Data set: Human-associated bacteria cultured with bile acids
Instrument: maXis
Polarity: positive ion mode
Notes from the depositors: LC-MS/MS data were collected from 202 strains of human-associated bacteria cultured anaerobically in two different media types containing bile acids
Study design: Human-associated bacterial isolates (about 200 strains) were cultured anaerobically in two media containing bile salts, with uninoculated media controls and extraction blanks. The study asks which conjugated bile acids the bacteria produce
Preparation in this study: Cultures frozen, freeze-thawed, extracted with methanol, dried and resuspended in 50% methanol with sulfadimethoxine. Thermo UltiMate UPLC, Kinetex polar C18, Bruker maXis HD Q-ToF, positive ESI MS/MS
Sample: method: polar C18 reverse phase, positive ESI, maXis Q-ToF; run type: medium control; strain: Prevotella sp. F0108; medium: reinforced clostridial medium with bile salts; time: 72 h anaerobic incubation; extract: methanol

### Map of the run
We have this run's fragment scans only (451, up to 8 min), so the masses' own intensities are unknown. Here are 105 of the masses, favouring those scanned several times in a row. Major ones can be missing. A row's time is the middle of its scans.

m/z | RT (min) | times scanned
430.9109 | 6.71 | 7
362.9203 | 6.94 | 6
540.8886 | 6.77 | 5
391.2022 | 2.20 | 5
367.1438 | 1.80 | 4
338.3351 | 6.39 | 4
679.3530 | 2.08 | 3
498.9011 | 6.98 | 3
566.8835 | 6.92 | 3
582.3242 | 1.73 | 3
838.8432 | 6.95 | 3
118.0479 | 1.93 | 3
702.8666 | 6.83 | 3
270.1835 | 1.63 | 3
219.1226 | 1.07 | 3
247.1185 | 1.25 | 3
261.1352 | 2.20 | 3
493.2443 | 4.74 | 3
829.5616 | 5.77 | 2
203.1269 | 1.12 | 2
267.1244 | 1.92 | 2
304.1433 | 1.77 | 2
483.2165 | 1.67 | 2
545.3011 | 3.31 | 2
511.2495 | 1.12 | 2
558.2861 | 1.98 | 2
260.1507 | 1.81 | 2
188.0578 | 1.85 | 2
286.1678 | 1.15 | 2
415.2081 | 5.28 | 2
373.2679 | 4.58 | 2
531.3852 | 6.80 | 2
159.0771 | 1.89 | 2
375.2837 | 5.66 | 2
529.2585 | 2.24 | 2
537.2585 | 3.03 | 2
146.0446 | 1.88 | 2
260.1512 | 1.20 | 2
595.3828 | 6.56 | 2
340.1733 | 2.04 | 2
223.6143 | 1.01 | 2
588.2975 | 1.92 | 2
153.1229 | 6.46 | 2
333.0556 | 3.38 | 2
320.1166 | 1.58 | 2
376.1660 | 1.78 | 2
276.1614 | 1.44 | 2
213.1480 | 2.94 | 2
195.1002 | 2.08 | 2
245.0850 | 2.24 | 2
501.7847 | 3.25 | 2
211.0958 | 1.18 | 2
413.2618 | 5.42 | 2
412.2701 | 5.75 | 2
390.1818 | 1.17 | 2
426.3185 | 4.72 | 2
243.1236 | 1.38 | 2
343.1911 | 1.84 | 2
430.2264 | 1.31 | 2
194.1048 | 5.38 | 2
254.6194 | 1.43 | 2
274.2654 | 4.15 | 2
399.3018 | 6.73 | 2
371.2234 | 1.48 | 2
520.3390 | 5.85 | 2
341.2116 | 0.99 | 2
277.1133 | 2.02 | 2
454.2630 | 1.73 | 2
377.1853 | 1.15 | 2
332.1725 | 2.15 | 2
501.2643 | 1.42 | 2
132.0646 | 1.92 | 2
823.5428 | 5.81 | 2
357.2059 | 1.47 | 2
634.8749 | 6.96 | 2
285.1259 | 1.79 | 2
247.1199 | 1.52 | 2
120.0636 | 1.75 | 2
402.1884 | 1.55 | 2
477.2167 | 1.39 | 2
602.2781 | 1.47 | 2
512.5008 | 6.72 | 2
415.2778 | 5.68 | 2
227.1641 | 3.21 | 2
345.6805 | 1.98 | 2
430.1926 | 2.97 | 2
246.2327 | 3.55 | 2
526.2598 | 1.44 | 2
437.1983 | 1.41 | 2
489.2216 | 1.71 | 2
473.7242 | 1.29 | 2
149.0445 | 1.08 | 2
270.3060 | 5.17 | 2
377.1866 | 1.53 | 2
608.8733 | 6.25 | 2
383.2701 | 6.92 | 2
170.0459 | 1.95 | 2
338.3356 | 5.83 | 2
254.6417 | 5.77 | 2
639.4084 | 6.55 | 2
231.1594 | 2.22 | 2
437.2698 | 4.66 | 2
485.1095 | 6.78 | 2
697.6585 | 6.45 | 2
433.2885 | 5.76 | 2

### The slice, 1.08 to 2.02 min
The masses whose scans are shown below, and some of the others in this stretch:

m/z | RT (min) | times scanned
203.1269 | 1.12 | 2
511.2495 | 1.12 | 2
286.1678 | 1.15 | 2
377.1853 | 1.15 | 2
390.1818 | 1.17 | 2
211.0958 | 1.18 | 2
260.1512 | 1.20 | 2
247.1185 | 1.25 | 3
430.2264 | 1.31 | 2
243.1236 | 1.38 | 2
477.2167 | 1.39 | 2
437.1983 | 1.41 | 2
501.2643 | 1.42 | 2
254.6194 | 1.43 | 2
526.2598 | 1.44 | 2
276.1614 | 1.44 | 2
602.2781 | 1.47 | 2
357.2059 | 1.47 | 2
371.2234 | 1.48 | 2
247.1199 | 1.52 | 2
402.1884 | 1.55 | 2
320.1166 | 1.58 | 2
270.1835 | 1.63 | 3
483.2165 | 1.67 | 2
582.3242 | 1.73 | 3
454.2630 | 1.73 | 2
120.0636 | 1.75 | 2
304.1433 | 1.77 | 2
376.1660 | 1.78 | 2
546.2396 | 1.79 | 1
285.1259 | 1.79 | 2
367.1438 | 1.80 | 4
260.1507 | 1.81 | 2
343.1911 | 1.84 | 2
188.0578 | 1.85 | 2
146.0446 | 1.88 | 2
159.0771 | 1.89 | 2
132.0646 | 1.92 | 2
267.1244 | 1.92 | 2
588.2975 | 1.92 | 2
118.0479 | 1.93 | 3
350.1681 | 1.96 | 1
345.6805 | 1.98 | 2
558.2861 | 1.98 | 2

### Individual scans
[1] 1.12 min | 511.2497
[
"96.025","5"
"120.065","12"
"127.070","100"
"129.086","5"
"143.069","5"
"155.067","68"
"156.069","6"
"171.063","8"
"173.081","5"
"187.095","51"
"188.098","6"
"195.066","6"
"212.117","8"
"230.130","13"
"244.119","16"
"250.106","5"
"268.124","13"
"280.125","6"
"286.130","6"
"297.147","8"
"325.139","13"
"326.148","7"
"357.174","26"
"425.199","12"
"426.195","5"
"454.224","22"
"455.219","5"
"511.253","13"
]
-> Composition C22H35N6O8+; not identified further. A better scan would help confirm this.
Peak assignments:
- 120.065 C4H10NO3+
- 173.081 C8H13O4+
- 195.066 C11H7N4+
- 212.117 C13H14N3+
- 268.124 C7H18N5O6+
- 280.125 C8H18N5O6+
- 325.139 C15H21N2O6+ (loss of C7H14N4O2)
- 357.174 C10H25N6O8+ (loss of C12H10)
- 511.253 C22H35N6O8+ precursor

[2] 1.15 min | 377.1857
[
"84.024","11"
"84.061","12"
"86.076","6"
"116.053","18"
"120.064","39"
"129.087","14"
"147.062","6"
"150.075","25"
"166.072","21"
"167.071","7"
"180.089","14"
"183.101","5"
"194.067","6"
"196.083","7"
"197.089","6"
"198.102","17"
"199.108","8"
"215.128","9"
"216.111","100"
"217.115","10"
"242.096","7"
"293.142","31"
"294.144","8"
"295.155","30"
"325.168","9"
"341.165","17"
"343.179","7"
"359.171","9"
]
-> Mass differences fit 2 H2O to 341.165. By mass alone: 167.071 C9H11O3+.

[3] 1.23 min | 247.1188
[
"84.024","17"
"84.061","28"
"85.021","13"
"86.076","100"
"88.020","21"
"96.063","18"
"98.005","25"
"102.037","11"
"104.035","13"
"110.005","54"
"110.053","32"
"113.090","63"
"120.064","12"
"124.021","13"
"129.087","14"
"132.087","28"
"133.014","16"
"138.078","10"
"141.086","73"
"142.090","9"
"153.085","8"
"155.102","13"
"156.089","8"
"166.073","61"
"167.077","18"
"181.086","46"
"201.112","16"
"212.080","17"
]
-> Mass differences fit H2O + NH3 to 212.080.

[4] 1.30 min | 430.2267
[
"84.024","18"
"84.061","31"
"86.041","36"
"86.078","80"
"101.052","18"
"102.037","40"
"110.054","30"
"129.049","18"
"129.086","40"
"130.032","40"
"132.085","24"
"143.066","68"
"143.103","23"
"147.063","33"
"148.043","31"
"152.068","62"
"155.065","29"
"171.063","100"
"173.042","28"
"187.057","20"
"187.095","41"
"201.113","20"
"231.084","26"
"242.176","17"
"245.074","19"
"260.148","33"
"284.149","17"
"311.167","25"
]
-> Ion formula probably C18H32N5O7+. A better scan would help confirm this.

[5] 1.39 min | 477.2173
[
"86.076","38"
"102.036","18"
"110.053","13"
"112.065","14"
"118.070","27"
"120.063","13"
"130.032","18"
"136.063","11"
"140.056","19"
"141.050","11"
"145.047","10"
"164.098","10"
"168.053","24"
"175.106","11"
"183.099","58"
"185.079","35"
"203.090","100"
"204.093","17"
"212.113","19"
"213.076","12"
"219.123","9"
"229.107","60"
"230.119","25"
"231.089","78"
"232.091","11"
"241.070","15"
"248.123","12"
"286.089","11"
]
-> Ion C19H33N4O10+, likely [M+H]+ of C19H32N4O10; structure open. A better scan would help confirm this.
Peak assignments:
- 136.063 C7H8N2O+•
- 140.056 C3H10NO5+
- 141.050 C2H9N2O5+
- 168.053 C7H8N2O3+•
- 185.079 C7H11N3O3+•
- 212.113 C7H18NO6+
- 231.089 C11H11N4O2+
- 248.123 C9H18N3O5+
- 286.089 C7H16N3O9+ (loss of C12H17NO)

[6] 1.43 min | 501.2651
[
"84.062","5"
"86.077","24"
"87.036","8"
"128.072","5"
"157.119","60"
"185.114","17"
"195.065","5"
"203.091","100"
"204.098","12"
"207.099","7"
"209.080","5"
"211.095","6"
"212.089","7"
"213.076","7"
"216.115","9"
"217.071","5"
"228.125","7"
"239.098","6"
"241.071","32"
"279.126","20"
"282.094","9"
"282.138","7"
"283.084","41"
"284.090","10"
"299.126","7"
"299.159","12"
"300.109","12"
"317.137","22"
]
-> Ion C21H37N6O8+, likely [M+H]+ of C21H36N6O8; structure open. A better scan would help confirm this.
Peak assignments:
- 185.114 C6H13N6O+
- 195.065 C10H11O4+
- 203.091 C9H15O5+
- 204.098 C7H14N3O4+
- 209.080 C11H13O4+
- 211.095 C7H11N6O2+
- 213.076 C10H13O5+
- 217.071 C9H13O6+
- 228.125 C12H14N5+
- 239.098 C6H15N4O6+
- 279.126 C18H17NO2+•
- 282.094 C8H16N3O8+
- 299.159 C14H23N2O5+
- 300.109 C13H18NO7+

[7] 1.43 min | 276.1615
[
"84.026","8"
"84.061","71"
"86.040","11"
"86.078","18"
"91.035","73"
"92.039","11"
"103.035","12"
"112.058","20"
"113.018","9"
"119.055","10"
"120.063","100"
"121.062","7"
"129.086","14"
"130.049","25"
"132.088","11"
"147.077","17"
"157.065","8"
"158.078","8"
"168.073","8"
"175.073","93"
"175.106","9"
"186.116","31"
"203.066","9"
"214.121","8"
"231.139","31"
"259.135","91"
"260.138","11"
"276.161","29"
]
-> Mass differences fit NH3 to 259.135, CH3NO to 231.139. By mass alone: 130.049 C5H8NO3+.

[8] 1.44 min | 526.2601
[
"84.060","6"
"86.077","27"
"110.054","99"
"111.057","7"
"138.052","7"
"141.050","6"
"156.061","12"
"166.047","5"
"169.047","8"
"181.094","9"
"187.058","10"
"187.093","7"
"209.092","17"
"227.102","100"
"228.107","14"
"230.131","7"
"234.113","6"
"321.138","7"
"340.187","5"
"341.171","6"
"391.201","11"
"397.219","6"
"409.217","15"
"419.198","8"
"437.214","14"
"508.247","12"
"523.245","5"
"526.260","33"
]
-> [M+H]+ of C22H35N7O8; a weak lead is CC(C)CC(NC(=O)CNC(=O)C(N)CCC(=O)O)C(=O)NC(Cc1cnc[nH]1)C(=O)NC(C)C(=O)O or something close to it. A better scan would help confirm this.
Possible structures for C22H35N7O8 [M+H]+ (probability):
- CC(C)CC(NC(=O)CNC(=O)C(N)CCC(=O)O)C(=O)NC(Cc1cnc[nH]1)C(=O)NC(C)C(=O)O (20%)
- not listed (80%)
Peak assignments:
- 141.050 C2H9N2O5+
- 209.092 C10H13N2O3+
- 227.102 C10H15N2O4+
- 234.113 C13H16NO3+
- 340.187 C16H26N3O5+ (loss of C6H10N4O3)
- 341.171 C16H25N2O6+ (loss of C6H11N5O2)
- 397.219 C17H29N6O5+ (loss of C5H7NO3)
- 437.214 C19H29N6O6+ (loss of C3H7NO2)
- 526.260 C22H36N7O8+ precursor

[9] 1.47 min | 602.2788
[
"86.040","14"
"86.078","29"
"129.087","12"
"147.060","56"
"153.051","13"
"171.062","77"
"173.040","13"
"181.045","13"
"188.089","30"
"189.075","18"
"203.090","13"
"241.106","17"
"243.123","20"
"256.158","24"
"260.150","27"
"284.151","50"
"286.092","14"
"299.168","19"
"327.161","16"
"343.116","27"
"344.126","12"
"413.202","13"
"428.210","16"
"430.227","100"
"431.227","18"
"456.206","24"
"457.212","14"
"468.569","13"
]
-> Ion C24H40N7O11+, likely [M+H]+ of C24H39N7O11; structure open. A better scan would help confirm this.
Peak assignments:
- 173.040 C2H9N2O7+
- 181.045 C4H9N2O6+
- 189.075 C8H13O5+
- 241.106 C12H17O5+
- 256.158 C16H20N2O+•
- 284.151 C15H18N5O+
- 299.168 C8H23N6O6+
- 344.126 C19H20O6+•
- 428.210 C13H30N7O9+ (loss of C11H10O2)
- 456.206 C14H30N7O10+ (loss of C10H10O)
- 457.212 C16H33N4O11+ (loss of C8H7N3)

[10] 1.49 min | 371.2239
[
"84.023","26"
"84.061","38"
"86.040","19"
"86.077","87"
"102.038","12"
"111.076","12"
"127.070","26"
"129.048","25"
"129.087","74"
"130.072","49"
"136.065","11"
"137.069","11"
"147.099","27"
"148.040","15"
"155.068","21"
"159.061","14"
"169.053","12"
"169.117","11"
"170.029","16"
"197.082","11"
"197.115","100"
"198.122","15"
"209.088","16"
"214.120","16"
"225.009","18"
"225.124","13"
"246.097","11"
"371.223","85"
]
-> No annotation.

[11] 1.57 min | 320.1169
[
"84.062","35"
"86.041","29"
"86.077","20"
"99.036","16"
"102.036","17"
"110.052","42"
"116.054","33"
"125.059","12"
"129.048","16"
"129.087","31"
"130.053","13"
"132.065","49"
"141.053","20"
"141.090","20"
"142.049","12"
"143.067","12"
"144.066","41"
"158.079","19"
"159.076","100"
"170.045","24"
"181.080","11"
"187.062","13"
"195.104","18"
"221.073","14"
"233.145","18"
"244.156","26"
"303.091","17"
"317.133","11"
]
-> Mass differences fit NH3 to 303.091. By mass alone: 144.066 C6H10NO3+, 142.049 C6H8NO3+, 132.065 C5H10NO3+.

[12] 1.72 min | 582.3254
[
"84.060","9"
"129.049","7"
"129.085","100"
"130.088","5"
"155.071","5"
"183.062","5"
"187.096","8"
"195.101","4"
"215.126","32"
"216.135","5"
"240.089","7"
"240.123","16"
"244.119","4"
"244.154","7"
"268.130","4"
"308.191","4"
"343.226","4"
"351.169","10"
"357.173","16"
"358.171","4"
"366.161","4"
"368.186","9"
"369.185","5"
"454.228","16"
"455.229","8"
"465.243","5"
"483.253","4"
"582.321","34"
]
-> Composition C26H44N7O8+; not identified further. A better scan would help confirm this.

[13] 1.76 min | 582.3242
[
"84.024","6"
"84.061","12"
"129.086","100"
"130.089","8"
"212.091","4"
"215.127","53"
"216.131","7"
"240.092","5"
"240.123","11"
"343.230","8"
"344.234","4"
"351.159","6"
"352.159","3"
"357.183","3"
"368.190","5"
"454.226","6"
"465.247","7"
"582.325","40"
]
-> Composition C26H44N7O8+; not identified further. A better scan would help confirm this.

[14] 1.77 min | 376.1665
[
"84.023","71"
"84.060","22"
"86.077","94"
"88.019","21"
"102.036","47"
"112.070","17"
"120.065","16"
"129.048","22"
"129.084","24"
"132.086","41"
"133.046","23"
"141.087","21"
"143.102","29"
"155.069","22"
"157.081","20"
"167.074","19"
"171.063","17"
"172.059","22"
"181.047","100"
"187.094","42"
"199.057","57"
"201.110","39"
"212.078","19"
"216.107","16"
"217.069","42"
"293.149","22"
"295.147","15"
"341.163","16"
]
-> Ion formula probably C19H23FN3O4+. A better scan would help confirm this.

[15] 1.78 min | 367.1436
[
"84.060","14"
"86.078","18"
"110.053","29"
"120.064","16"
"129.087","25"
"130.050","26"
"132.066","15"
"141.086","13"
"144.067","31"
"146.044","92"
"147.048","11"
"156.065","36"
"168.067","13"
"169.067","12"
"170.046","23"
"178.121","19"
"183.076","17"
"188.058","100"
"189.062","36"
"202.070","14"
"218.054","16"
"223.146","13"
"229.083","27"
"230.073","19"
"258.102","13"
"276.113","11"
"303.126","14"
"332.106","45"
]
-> Mass differences fit H2O + NH3 to 332.106, CH2O2 + H2O to 303.126. By mass alone: 132.066 C5H10NO3+, 130.050 C5H8NO3+.

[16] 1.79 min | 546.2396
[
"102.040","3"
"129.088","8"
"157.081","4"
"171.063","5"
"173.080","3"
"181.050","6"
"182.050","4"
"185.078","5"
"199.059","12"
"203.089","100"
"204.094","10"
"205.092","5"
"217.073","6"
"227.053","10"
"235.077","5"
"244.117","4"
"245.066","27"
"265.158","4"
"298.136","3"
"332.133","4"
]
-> Ion C22H36N5O11+, likely [M+H]+ of C22H35N5O11; structure open. A better scan would help confirm this.
Possible structures for C22H35N5O11 [M+H]+ (probability):
- CC(C)C(NC(=O)C(CC(=O)O)NC(=O)C(N)CCC(=O)O)C(=O)N1CCCC1C(=O)NC(CO)C(=O)O (in silico) (8%)
- CC(C)C(NC(=O)C(CCC(=O)O)NC(=O)C(N)CC(=O)O)C(=O)N1CCCC1C(=O)NC(CO)C(=O)O (in silico) (5%)
- not listed (87%)
Peak assignments:
- 199.059 C9H11O5+
- 227.053 C8H9N3O5+•
- 235.077 C16H11O2+
- 244.117 C11H18NO5+
- 332.133 C14H22NO8+

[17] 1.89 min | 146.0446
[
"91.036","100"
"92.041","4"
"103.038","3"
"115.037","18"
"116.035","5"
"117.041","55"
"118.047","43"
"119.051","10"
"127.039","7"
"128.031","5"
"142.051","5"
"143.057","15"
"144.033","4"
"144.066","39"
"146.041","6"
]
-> By mass alone: 116.035 C4H6NO3+.

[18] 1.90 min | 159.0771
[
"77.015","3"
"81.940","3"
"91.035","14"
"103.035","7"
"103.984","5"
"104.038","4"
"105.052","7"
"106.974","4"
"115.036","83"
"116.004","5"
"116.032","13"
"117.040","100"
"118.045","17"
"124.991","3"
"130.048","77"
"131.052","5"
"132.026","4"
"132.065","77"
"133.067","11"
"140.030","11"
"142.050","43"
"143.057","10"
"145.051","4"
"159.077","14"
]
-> Mass differences fit NH3 to 142.050, HCN to 132.065. By mass alone: 142.050 C6H8NO3+, 132.065 C5H10NO3+.

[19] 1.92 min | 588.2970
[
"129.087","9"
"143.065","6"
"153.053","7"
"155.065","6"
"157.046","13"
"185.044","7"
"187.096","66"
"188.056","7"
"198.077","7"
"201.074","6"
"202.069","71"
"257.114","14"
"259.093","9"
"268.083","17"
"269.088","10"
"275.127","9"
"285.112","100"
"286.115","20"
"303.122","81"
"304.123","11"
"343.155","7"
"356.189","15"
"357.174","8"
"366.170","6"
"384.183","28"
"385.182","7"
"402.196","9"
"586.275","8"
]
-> Ion formula probably C24H42N7O10+. A better scan would help confirm this.
Peak assignments:
- 185.044 C8H9O5+
- 187.096 C9H15O4+
- 268.083 C13H10N5O2+
- 275.127 C16H19O4+
- 303.122 C17H19O5+
- 356.189 C10H26N7O7+
- 384.183 C11H26N7O8+

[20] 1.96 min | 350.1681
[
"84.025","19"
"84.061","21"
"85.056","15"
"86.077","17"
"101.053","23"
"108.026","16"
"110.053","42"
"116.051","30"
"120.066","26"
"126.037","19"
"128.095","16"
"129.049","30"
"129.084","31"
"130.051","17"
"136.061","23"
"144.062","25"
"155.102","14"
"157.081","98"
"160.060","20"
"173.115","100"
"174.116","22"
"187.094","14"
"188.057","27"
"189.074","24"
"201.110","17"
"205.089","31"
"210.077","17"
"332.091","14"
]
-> By mass alone: 120.066 C4H10NO3+.

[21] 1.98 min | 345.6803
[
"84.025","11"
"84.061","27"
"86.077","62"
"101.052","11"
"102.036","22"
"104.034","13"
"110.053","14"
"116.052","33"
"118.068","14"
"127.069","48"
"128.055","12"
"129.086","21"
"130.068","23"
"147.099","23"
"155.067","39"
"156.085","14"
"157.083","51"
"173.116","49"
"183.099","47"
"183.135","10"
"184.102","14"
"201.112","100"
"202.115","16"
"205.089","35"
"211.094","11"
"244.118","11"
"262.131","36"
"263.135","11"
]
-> By mass alone: 104.034 C3H6NO3+.

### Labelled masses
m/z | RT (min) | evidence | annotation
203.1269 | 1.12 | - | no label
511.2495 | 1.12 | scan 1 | probably C22H35N6O8+
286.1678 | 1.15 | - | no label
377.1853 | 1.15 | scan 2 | no label
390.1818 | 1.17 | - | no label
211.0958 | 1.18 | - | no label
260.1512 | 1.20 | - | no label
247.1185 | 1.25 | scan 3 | no label
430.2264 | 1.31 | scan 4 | tentatively C18H32N5O7+
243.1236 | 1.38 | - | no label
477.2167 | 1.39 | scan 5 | probably C19H32N4O10 [M+H]+
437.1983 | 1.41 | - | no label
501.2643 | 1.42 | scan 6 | probably C21H36N6O8 [M+H]+
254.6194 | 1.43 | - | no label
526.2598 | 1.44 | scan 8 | tentatively CC(C)CC(NC(=O)CNC(=O)C(N)CCC(=O)O)C(=O)NC(Cc1cnc[nH]1)C(=O)NC(C)C(=O)O or an isomer, C22H35N7O8 [M+H]+
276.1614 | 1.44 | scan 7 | no label
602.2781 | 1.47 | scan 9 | probably C24H39N7O11 [M+H]+
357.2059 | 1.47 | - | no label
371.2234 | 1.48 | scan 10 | no label
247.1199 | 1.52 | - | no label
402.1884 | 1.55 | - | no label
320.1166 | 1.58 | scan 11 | no label
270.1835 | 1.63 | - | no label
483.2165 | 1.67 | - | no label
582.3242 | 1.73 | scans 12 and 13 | probably C26H44N7O8+
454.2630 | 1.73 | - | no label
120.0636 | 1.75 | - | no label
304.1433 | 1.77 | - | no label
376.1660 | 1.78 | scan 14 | tentatively C19H23FN3O4+
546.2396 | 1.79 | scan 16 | probably C22H35N5O11 [M+H]+
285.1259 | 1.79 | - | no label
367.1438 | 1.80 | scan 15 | no label
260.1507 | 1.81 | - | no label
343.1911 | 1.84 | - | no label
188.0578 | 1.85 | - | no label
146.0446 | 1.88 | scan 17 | no label
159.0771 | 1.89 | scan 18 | no label
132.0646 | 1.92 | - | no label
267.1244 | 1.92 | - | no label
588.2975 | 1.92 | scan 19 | tentatively C24H42N7O10+
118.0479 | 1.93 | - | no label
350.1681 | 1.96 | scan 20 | no label
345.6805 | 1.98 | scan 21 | no label
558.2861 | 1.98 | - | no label